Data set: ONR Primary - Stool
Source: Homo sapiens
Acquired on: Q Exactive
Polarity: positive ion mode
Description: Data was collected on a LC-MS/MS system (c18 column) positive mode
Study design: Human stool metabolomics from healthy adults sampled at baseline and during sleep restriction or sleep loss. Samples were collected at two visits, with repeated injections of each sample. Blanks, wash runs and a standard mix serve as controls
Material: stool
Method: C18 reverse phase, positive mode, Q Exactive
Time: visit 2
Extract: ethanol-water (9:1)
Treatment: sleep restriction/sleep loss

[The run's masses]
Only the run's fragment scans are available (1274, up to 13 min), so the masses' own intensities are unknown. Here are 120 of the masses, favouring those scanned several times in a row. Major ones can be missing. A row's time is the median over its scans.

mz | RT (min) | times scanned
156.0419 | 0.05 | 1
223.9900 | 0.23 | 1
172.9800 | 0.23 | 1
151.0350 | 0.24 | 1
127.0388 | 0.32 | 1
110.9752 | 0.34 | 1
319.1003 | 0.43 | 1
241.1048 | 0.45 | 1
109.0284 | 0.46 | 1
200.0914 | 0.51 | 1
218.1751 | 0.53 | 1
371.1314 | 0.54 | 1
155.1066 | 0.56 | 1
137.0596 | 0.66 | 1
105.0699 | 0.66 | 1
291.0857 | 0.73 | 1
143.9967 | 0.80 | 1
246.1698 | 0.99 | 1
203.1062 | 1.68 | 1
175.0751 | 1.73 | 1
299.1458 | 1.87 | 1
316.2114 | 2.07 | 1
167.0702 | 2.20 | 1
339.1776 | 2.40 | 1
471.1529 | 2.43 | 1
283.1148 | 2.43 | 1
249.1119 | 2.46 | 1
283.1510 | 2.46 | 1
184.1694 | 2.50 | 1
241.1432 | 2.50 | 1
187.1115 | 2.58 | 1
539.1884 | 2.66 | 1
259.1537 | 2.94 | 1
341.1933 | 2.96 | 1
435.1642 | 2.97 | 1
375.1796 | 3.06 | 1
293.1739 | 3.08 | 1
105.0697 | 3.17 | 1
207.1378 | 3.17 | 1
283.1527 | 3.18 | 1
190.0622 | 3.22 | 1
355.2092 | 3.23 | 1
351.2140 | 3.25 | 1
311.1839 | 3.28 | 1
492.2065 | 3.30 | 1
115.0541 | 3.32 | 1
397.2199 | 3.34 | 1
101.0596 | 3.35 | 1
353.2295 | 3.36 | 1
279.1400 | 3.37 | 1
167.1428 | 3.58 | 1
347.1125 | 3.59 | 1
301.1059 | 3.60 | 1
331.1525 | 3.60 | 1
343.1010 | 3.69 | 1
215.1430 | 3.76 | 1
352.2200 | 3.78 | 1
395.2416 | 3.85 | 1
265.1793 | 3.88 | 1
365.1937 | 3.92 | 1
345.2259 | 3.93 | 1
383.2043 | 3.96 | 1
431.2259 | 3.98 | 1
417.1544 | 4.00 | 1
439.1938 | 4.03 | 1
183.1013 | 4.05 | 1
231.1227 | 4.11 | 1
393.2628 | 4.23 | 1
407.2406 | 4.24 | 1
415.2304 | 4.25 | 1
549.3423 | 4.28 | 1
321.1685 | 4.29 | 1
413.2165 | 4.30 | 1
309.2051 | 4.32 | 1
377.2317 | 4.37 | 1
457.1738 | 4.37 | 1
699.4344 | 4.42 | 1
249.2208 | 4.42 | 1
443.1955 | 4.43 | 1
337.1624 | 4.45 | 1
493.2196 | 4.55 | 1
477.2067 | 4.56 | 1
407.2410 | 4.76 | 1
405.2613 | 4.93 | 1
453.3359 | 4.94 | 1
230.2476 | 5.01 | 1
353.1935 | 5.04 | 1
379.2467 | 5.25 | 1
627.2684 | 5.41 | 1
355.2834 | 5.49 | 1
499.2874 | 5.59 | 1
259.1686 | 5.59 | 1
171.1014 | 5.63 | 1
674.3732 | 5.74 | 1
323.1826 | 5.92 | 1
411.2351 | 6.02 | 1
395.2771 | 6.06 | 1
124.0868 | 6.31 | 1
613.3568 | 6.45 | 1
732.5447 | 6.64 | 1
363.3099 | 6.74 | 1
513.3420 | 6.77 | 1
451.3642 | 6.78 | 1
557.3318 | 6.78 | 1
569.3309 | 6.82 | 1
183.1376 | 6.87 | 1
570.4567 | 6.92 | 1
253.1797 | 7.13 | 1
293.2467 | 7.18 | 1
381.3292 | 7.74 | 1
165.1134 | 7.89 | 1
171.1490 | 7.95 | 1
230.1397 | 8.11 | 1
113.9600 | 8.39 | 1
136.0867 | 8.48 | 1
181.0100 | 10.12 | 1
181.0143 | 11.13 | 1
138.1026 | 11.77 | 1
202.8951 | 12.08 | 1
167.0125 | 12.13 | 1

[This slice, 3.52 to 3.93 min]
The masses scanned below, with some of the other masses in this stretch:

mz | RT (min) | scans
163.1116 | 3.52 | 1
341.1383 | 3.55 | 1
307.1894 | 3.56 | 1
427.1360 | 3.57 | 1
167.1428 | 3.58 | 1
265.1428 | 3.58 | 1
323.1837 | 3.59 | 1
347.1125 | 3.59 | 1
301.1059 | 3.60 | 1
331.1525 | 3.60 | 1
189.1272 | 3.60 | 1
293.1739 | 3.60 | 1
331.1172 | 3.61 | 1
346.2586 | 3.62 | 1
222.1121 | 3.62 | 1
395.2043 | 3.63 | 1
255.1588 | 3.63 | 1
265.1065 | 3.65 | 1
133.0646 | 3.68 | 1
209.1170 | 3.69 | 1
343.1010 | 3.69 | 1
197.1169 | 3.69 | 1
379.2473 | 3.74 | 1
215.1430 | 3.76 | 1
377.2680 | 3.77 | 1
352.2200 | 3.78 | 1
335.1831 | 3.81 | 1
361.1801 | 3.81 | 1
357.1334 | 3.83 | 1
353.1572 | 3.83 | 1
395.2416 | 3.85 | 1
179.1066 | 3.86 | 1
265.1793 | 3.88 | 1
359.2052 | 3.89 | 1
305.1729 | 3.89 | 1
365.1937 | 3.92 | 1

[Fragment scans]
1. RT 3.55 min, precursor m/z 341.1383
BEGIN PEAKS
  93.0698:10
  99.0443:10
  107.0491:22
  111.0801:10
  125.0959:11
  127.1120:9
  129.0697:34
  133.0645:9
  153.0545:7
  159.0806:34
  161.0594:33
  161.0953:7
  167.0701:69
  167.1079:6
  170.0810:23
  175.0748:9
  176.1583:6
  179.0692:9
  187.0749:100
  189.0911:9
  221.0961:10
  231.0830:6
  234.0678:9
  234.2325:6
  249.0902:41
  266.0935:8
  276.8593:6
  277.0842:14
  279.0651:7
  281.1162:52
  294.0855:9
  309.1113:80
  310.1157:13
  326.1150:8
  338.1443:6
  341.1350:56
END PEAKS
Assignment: Losses from the precursor: CH4O to 309.1113. Candidate ion formulas, none certain: C20H21O5+ 0.81. Assuming C20H21O5+: assigned product ions: 309.1113 C19H17O4+, 281.1162 C18H17O3+, 279.0651 C17H11O4+, 249.0902 C17H13O2+, 221.0961 C16H13O+, 189.0911 C12H13O2+, 187.0749 C12H11O2+, 179.0692 C10H11O3+, 175.0748 C11H11O2+, 167.0701 C9H11O3+, 161.0953 C11H13O+, 161.0594 C10H9O2+, 159.0806 C11H11O+, 153.0545 C8H9O3+, 133.0645 C9H9O+, 129.0697 C10H9+, 127.1120 C8H15O+, 125.0959 C8H13O+, 111.0801 C7H11O+, 107.0491 C7H7O+, 99.0443 C5H7O2+, 93.0698 C7H9+. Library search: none.

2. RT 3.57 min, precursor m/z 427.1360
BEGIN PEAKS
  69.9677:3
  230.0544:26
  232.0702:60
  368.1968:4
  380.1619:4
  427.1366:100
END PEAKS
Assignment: Tentative composition C21H24NaO8+. Estimated probability 0.62.
Candidates for C21H24O8 [M+Na]+, with the chance of each:
COc1cc(C(=O)C(CO)Oc2c(OC)cc(C=CCO)cc2OC)ccc1O (0.14)
something else (0.86)
Annotated peaks:
230.0544 = C11H11NaO4+•
232.0702 = C11H13NaO4+•
427.1366 = precursor

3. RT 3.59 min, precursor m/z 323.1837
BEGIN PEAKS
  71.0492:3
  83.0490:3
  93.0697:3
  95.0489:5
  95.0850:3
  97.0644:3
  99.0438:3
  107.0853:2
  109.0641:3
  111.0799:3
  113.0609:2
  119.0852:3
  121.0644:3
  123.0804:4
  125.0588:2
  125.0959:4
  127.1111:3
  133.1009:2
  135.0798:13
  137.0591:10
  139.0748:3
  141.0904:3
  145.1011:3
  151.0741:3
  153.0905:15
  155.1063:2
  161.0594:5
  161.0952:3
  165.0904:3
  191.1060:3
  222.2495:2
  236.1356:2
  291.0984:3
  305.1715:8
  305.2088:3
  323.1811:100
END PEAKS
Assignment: Low-mass fragments fit 155.1063 C9H15O2+, 145.1011 C11H13+, 141.0904 C8H13O2+, 133.1009 C10H13+, 125.0959 C8H13O+, 123.0804 C8H11O+, 121.0644 C8H9O+, 119.0852 C9H11+, 111.0799 C7H11O+, 107.0853 C8H11+, 99.0438 C5H7O2+, 97.0644 C6H9O+, 95.0850 C7H11+, 95.0489 C6H7O+, 93.0697 C7H9+, 83.0490 C5H7O+, 71.0492 C4H7O+. No formula scored well. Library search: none.

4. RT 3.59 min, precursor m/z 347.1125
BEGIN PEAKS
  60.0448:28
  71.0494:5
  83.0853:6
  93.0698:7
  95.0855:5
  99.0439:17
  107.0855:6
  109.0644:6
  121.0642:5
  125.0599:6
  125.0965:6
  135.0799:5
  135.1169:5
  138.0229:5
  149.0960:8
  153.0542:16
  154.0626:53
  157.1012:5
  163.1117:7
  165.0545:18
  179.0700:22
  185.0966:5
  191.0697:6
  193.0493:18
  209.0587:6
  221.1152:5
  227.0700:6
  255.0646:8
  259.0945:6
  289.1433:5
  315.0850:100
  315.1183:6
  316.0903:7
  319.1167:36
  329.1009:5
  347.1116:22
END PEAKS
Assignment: Likely formula C18H18O7 ([M+H]+, ion C18H19O7+). Estimated probability 0.86.
Annotated peaks:
71.0494 = C4H7O+
83.0853 = C6H11+
93.0698 = C7H9+
95.0855 = C7H11+
99.0439 = C5H7O2+
107.0855 = C8H11+
109.0644 = C7H9O+
121.0642 = C8H9O+
125.0599 = C7H9O2+
125.0965 = C8H13O+
135.0799 = C9H11O+
135.1169 = C10H15+
149.0960 = C10H13O+ (loss of C8H6O6)
153.0542 = C8H9O3+ (loss of C10H10O4)
154.0626 = C8H10O3+•
157.1012 = C12H13+ (loss of C6H6O7)
163.1117 = C11H15O+ (loss of C7H4O6)
165.0545 = C9H9O3+ (loss of C9H10O4)
179.0700 = C10H11O3+ (loss of C8H8O4)
185.0966 = C13H13O+ (loss of C5H6O6)
191.0697 = C11H11O3+ (loss of C7H8O4)
193.0493 = C10H9O4+ (loss of C8H10O3)
209.0587 = C14H9O2+ (loss of C4H10O5)
227.0700 = C14H11O3+ (loss of C4H8O4)
255.0646 = C15H11O4+ (loss of C3H8O3)
319.1167 = C17H19O6+ (loss of CO)
329.1009 = C18H17O6+ (loss of H2O)
347.1116 = precursor

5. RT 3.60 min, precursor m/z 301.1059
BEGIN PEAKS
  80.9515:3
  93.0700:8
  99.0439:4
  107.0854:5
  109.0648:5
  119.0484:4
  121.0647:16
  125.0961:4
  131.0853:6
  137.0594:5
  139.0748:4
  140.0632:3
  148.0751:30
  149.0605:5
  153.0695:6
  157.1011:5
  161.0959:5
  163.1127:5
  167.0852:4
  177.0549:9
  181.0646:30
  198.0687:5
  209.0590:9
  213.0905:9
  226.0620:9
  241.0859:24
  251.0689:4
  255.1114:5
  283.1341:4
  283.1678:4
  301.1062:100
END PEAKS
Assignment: Tentative composition C17H17O5+. A better scan would help confirm this. Estimated probability 0.66.
Candidates for C17H16O5 [M+H]+, with the chance of each:
methyl 2-(5-formyl-2-methoxyphenoxy)-2-phenylacetate, COC(=O)C(Oc1cc(C=O)ccc1OC)c1ccccc1 (0.12)
something else (0.88)
Annotated peaks:
93.0700 = C7H9+
99.0439 = C5H7O2+
107.0854 = C8H11+ (loss of C9H6O5)
109.0648 = C7H9O+ (loss of C10H8O4)
119.0484 = C8H7O+ (loss of C9H10O4)
121.0647 = C8H9O+ (loss of C9H8O4)
131.0853 = C10H11+ (loss of C7H6O5)
137.0594 = C8H9O2+ (loss of C9H8O3)
139.0748 = C8H11O2+ (loss of C9H6O3)
149.0605 = C9H9O2+ (loss of C8H8O3)
153.0695 = C12H9+ (loss of C5H8O5)
157.1011 = C12H13+ (loss of C5H4O5)
161.0959 = C11H13O+ (loss of C6H4O4)
167.0852 = C13H11+ (loss of C4H6O5)
177.0549 = C10H9O3+ (loss of C7H8O2)
181.0646 = C13H9O+ (loss of C4H8O4)
209.0590 = C14H9O2+ (loss of C3H8O3)
213.0905 = C14H13O2+ (loss of C3H4O3)
226.0620 = C14H10O3+•
241.0859 = C15H13O3+ (loss of C2H4O2)
301.1062 = precursor

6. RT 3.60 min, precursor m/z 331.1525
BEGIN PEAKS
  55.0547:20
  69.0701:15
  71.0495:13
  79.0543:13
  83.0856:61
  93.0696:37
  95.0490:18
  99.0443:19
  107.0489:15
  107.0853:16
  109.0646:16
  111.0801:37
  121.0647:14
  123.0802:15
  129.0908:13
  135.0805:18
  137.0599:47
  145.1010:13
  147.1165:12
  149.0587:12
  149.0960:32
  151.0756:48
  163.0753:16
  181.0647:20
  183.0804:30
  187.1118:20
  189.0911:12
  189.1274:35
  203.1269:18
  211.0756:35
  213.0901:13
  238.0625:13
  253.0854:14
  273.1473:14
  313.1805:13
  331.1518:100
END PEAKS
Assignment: Tentative composition C19H23O5+. Estimated probability 0.57.
Annotated peaks:
55.0547 = C4H7+
69.0701 = C5H9+
71.0495 = C4H7O+
79.0543 = C6H7+
83.0856 = C6H11+
93.0696 = C7H9+
95.0490 = C6H7O+
99.0443 = C5H7O2+
107.0489 = C7H7O+
107.0853 = C8H11+
109.0646 = C7H9O+
111.0801 = C7H11O+
121.0647 = C8H9O+
123.0802 = C8H11O+
129.0908 = C7H13O2+
135.0805 = C9H11O+ (loss of C10H12O4)
137.0599 = C8H9O2+ (loss of C11H14O3)
145.1010 = C11H13+ (loss of C8H10O5)
147.1165 = C11H15+ (loss of C8H8O5)
149.0587 = C9H9O2+ (loss of C10H14O3)
149.0960 = C10H13O+ (loss of C9H10O4)
151.0756 = C9H11O2+ (loss of C10H12O3)
163.0753 = C10H11O2+ (loss of C9H12O3)
181.0647 = C13H9O+ (loss of C6H14O4)
183.0804 = C13H11O+ (loss of C6H12O4)
187.1118 = C13H15O+ (loss of C6H8O4)
189.0911 = C12H13O2+ (loss of C7H10O3)
189.1274 = C13H17O+ (loss of C6H6O4)
211.0756 = C14H11O2+ (loss of C5H12O3)
213.0901 = C14H13O2+ (loss of C5H10O3)
253.0854 = C16H13O3+
331.1518 = precursor

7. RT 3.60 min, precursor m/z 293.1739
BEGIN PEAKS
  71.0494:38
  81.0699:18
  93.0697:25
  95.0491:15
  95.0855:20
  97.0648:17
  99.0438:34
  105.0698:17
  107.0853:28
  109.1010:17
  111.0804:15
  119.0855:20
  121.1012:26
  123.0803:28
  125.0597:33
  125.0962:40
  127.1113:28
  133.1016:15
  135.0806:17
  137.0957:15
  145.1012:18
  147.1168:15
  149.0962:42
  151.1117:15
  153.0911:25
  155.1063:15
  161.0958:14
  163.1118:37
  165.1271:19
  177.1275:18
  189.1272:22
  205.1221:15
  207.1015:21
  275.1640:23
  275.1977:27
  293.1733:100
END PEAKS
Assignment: Ion formula C17H25O4+; adduct and structure open. A better scan would help confirm this. Estimated probability 0.96.
Annotated peaks:
71.0494 = C4H7O+
81.0699 = C6H9+
93.0697 = C7H9+
95.0491 = C6H7O+ (loss of C11H18O3)
95.0855 = C7H11+ (loss of C10H14O4)
97.0648 = C6H9O+ (loss of C11H16O3)
99.0438 = C5H7O2+ (loss of C12H18O2)
105.0698 = C8H9+ (loss of C9H16O4)
107.0853 = C8H11+ (loss of C9H14O4)
109.1010 = C8H13+ (loss of C9H12O4)
111.0804 = C7H11O+ (loss of C10H14O3)
119.0855 = C9H11+ (loss of C8H14O4)
121.1012 = C9H13+ (loss of C8H12O4)
123.0803 = C8H11O+ (loss of C9H14O3)
125.0597 = C7H9O2+ (loss of C10H16O2)
125.0962 = C8H13O+ (loss of C9H12O3)
127.1113 = C8H15O+ (loss of C9H10O3)
133.1016 = C10H13+ (loss of C7H12O4)
135.0806 = C9H11O+ (loss of C8H14O3)
137.0957 = C9H13O+ (loss of C8H12O3)
145.1012 = C11H13+ (loss of C6H12O4)
147.1168 = C11H15+ (loss of C6H10O4)
149.0962 = C10H13O+ (loss of C7H12O3)
151.1117 = C10H15O+ (loss of C7H10O3)
153.0911 = C9H13O2+ (loss of C8H12O2)
155.1063 = C9H15O2+ (loss of C8H10O2)
161.0958 = C11H13O+ (loss of C6H12O3)
163.1118 = C11H15O+ (loss of C6H10O3)
165.1271 = C11H17O+ (loss of C6H8O3)
177.1275 = C12H17O+ (loss of C5H8O3)
189.1272 = C13H17O+ (loss of C4H8O3)
205.1221 = C13H17O2+ (loss of C4H8O2)
207.1015 = C12H15O3+ (loss of C5H10O)
275.1640 = C17H23O3+ (loss of H2O)
293.1733 = precursor

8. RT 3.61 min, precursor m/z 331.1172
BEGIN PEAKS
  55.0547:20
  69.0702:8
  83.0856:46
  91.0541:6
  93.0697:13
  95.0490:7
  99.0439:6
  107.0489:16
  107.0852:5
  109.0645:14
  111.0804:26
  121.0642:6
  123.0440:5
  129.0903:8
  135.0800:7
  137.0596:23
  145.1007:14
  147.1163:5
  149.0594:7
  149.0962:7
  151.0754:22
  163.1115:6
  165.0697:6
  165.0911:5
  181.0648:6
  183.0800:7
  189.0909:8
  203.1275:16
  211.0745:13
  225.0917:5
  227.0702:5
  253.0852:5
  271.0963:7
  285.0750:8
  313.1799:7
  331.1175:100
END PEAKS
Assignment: Tentative composition C18H19O6+. Estimated probability 0.78.
Annotated peaks:
55.0547 = C4H7+
69.0702 = C5H9+
83.0856 = C6H11+
91.0541 = C7H7+
93.0697 = C7H9+
95.0490 = C6H7O+
99.0439 = C5H7O2+
107.0489 = C7H7O+
107.0852 = C8H11+
109.0645 = C7H9O+
111.0804 = C7H11O+
121.0642 = C8H9O+
123.0440 = C7H7O2+
129.0903 = C7H13O2+
135.0800 = C9H11O+ (loss of C9H8O5)
137.0596 = C8H9O2+ (loss of C10H10O4)
145.1007 = C11H13+ (loss of C7H6O6)
147.1163 = C11H15+ (loss of C7H4O6)
149.0594 = C9H9O2+ (loss of C9H10O4)
149.0962 = C10H13O+ (loss of C8H6O5)
151.0754 = C9H11O2+ (loss of C9H8O4)
163.1115 = C11H15O+ (loss of C7H4O5)
165.0697 = C13H9+ (loss of C5H10O6)
165.0911 = C10H13O2+ (loss of C8H6O4)
181.0648 = C13H9O+ (loss of C5H10O5)
183.0800 = C13H11O+ (loss of C5H8O5)
189.0909 = C12H13O2+ (loss of C6H6O4)
211.0745 = C14H11O2+ (loss of C4H8O4)
225.0917 = C15H13O2+ (loss of C3H6O4)
227.0702 = C14H11O3+ (loss of C4H8O3)
253.0852 = C16H13O3+ (loss of C2H6O3)
271.0963 = C16H15O4+ (loss of C2H4O2)
285.0750 = C16H13O5+ (loss of C2H6O)
331.1175 = precursor

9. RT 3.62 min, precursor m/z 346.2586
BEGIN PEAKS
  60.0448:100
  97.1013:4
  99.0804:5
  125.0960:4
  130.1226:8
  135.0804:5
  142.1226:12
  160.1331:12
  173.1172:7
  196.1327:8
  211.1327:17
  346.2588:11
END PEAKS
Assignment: Likely formula C18H35NO5 ([M+H]+, ion C18H36NO5+). A better scan would help confirm this. Estimated probability 0.72.
Annotated peaks:
60.0448 = C2H6NO+
97.1013 = C7H13+
99.0804 = C6H11O+
125.0960 = C8H13O+
130.1226 = C7H16NO+
135.0804 = C9H11O+
142.1226 = C8H16NO+
160.1331 = C8H18NO2+ (loss of C10H18O3)
173.1172 = C9H17O3+ (loss of C9H19NO2)
346.2588 = precursor

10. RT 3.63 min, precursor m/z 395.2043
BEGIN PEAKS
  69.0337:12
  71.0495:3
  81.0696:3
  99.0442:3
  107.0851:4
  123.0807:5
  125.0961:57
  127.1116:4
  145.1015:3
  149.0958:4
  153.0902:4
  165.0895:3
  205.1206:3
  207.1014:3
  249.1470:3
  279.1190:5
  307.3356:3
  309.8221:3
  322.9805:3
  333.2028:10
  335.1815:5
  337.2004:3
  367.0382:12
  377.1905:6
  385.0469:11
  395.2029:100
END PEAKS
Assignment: Low-mass fragments fit 149.0958 C10H13O+, 145.1015 C11H13+, 127.1116 C8H15O+, 125.0961 C8H13O+, 123.0807 C8H11O+, 107.0851 C8H11+, 99.0442 C5H7O2+, 81.0696 C6H9+, 69.0337 C4H5O+. Candidate ion formulas, none certain: C19H32NaO7+ 0.18. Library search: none.

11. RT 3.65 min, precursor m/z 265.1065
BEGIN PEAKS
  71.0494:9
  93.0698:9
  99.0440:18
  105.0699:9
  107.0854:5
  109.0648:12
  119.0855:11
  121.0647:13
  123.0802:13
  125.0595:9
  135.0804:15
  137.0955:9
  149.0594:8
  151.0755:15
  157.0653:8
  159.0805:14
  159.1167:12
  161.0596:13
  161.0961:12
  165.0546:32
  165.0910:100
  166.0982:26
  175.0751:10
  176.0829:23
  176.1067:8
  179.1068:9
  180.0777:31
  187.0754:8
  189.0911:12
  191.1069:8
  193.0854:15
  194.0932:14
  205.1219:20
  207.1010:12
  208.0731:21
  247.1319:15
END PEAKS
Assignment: Likely formula C14H16O5 ([M+H]+, ion C14H17O5+). Estimated probability 0.77.
Annotated peaks:
71.0494 = C4H7O+ (loss of C10H10O4)
93.0698 = C7H9+ (loss of C7H8O5)
99.0440 = C5H7O2+ (loss of C9H10O3)
105.0699 = C8H9+ (loss of C6H8O5)
107.0854 = C8H11+ (loss of C6H6O5)
109.0648 = C7H9O+ (loss of C7H8O4)
119.0855 = C9H11+ (loss of C5H6O5)
121.0647 = C8H9O+ (loss of C6H8O4)
123.0802 = C8H11O+ (loss of C6H6O4)
125.0595 = C7H9O2+ (loss of C7H8O3)
135.0804 = C9H11O+ (loss of C5H6O4)
137.0955 = C9H13O+ (loss of C5H4O4)
149.0594 = C9H9O2+ (loss of C5H8O3)
151.0755 = C9H11O2+ (loss of C5H6O3)
157.0653 = C11H9O+ (loss of C3H8O4)
159.0805 = C11H11O+ (loss of C3H6O4)
159.1167 = C12H15+ (loss of C2H2O5)
161.0596 = C10H9O2+ (loss of C4H8O3)
161.0961 = C11H13O+ (loss of C3H4O4)
165.0546 = C9H9O3+ (loss of C5H8O2)
165.0910 = C10H13O2+ (loss of C4H4O3)
166.0982 = C10H14O2+•
175.0751 = C11H11O2+ (loss of C3H6O3)
176.0829 = C11H12O2+•
179.1068 = C11H15O2+ (loss of C3H2O3)
180.0777 = C10H12O3+•
187.0754 = C12H11O2+ (loss of C2H6O3)
189.0911 = C12H13O2+ (loss of C2H4O3)
191.1069 = C12H15O2+ (loss of C2H2O3)
193.0854 = C11H13O3+ (loss of C3H4O2)
194.0932 = C11H14O3+•
207.1010 = C12H15O3+ (loss of C2H2O2)
208.0731 = C11H12O4+•

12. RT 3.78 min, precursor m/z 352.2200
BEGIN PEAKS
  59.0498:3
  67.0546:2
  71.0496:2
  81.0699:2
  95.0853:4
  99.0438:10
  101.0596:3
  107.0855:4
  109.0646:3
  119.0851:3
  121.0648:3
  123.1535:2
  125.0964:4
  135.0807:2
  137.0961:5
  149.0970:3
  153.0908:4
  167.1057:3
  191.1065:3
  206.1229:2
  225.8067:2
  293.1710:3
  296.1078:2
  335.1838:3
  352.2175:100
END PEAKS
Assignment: Low-mass fragments fit 137.0961 C9H13O+, 135.0807 C9H11O+, 125.0964 C8H13O+, 121.0648 C8H9O+, 119.0851 C9H11+, 109.0646 C7H9O+, 107.0855 C8H11+, 101.0596 C5H9O2+, 99.0438 C5H7O2+, 95.0853 C7H11+, 81.0699 C6H9+, 71.0496 C4H7O+, 67.0546 C5H7+. No formula scored well. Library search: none.

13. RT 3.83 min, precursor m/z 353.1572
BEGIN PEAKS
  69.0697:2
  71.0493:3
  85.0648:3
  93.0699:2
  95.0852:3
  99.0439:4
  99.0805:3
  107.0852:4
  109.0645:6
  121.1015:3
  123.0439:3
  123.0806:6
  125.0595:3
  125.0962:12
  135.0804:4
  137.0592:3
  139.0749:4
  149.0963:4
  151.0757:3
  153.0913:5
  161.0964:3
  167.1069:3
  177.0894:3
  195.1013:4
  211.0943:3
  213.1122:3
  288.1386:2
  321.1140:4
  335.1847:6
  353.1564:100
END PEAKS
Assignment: Low-mass fragments fit 167.1069 C10H15O2+, 153.0913 C9H13O2+, 151.0757 C9H11O2+, 149.0963 C10H13O+, 135.0804 C9H11O+, 125.0962 C8H13O+, 125.0595 C7H9O2+, 123.0806 C8H11O+, 123.0439 C7H7O2+, 121.1015 C9H13+, 109.0645 C7H9O+, 107.0852 C8H11+, 99.0805 C6H11O+, 99.0439 C5H7O2+, 95.0852 C7H11+, 93.0699 C7H9+, 85.0648 C5H9O+, 71.0493 C4H7O+, 69.0697 C5H9+. No formula scored well. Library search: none.

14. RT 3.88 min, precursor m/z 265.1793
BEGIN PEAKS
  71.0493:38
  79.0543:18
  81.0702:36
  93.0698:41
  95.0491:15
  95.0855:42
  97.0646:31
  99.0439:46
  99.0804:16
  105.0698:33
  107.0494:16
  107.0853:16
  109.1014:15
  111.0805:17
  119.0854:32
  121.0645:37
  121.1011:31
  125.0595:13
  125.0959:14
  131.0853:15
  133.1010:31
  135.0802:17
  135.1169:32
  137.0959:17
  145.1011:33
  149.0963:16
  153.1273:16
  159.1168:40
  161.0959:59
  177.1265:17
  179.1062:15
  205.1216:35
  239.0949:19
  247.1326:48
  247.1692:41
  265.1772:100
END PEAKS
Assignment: Losses from the precursor: H2O to 247.1692. Low-mass fragments fit 159.1168 C12H15+, 153.1273 C10H17O+, 149.0963 C10H13O+, 145.1011 C11H13+, 137.0959 C9H13O+, 135.1169 C10H15+, 135.0802 C9H11O+, 133.1010 C10H13+, 131.0853 C10H11+, 125.0959 C8H13O+, 125.0595 C7H9O2+, 121.1011 C9H13+, 121.0645 C8H9O+, 119.0854 C9H11+, 111.0805 C7H11O+, 109.1014 C8H13+, 107.0853 C8H11+, 107.0494 C7H7O+, 105.0698 C8H9+, 99.0804 C6H11O+, 99.0439 C5H7O2+, 97.0646 C6H9O+, 95.0855 C7H11+, 95.0491 C6H7O+, 93.0698 C7H9+, 81.0702 C6H9+, 79.0543 C6H7+, 71.0493 C4H7O+. No formula scored well. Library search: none.

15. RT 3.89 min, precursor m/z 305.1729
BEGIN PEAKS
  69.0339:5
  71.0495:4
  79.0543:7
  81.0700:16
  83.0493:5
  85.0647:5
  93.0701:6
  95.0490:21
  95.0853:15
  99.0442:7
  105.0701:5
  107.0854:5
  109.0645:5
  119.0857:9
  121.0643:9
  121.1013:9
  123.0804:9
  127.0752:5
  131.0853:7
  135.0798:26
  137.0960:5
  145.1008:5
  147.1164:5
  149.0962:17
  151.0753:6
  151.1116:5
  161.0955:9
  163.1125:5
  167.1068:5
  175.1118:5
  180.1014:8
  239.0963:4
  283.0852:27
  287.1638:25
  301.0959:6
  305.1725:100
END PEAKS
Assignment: Losses from the precursor: H2O to 287.1638. Low-mass fragments fit 167.1068 C10H15O2+, 161.0955 C11H13O+, 151.1116 C10H15O+, 151.0753 C9H11O2+, 149.0962 C10H13O+, 147.1164 C11H15+, 145.1008 C11H13+, 137.0960 C9H13O+, 131.0853 C10H11+, 127.0752 C7H11O2+, 123.0804 C8H11O+, 121.1013 C9H13+, 121.0643 C8H9O+, 119.0857 C9H11+, 109.0645 C7H9O+, 107.0854 C8H11+, 105.0701 C8H9+, 99.0442 C5H7O2+, 95.0853 C7H11+, 95.0490 C6H7O+, 93.0701 C7H9+, 85.0647 C5H9O+, 83.0493 C5H7O+, 81.0700 C6H9+, 79.0543 C6H7+, 71.0495 C4H7O+, 69.0339 C4H5O+. No formula scored well. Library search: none.

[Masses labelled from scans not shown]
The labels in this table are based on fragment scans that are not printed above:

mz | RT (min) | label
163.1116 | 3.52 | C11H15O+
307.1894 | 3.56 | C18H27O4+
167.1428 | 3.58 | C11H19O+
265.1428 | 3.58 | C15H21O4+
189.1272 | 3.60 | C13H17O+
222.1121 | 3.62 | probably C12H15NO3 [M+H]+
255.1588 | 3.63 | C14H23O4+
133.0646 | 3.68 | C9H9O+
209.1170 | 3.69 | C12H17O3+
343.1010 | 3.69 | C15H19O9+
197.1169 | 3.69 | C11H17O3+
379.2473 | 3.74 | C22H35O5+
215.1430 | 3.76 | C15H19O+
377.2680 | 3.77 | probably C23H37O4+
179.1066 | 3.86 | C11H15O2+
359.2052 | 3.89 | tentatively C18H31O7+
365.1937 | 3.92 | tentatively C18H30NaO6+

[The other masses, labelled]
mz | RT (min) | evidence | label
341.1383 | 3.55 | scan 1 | unknown
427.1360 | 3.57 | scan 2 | tentatively C21H24NaO8+
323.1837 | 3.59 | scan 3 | unknown
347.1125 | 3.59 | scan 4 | probably C18H18O7 [M+H]+
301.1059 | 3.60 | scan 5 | tentatively C17H17O5+
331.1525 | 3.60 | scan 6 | tentatively C19H23O5+
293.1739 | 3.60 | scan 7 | probably C17H25O4+
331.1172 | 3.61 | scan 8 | tentatively C18H19O6+
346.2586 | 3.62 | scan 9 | probably C18H35NO5 [M+H]+
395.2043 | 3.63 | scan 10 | unknown
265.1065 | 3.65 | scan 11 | probably C14H16O5 [M+H]+
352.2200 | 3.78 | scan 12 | unknown
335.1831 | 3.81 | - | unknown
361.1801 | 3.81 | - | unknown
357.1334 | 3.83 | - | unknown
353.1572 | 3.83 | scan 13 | unknown
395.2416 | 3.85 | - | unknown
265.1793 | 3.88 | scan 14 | unknown
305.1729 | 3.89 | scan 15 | unknown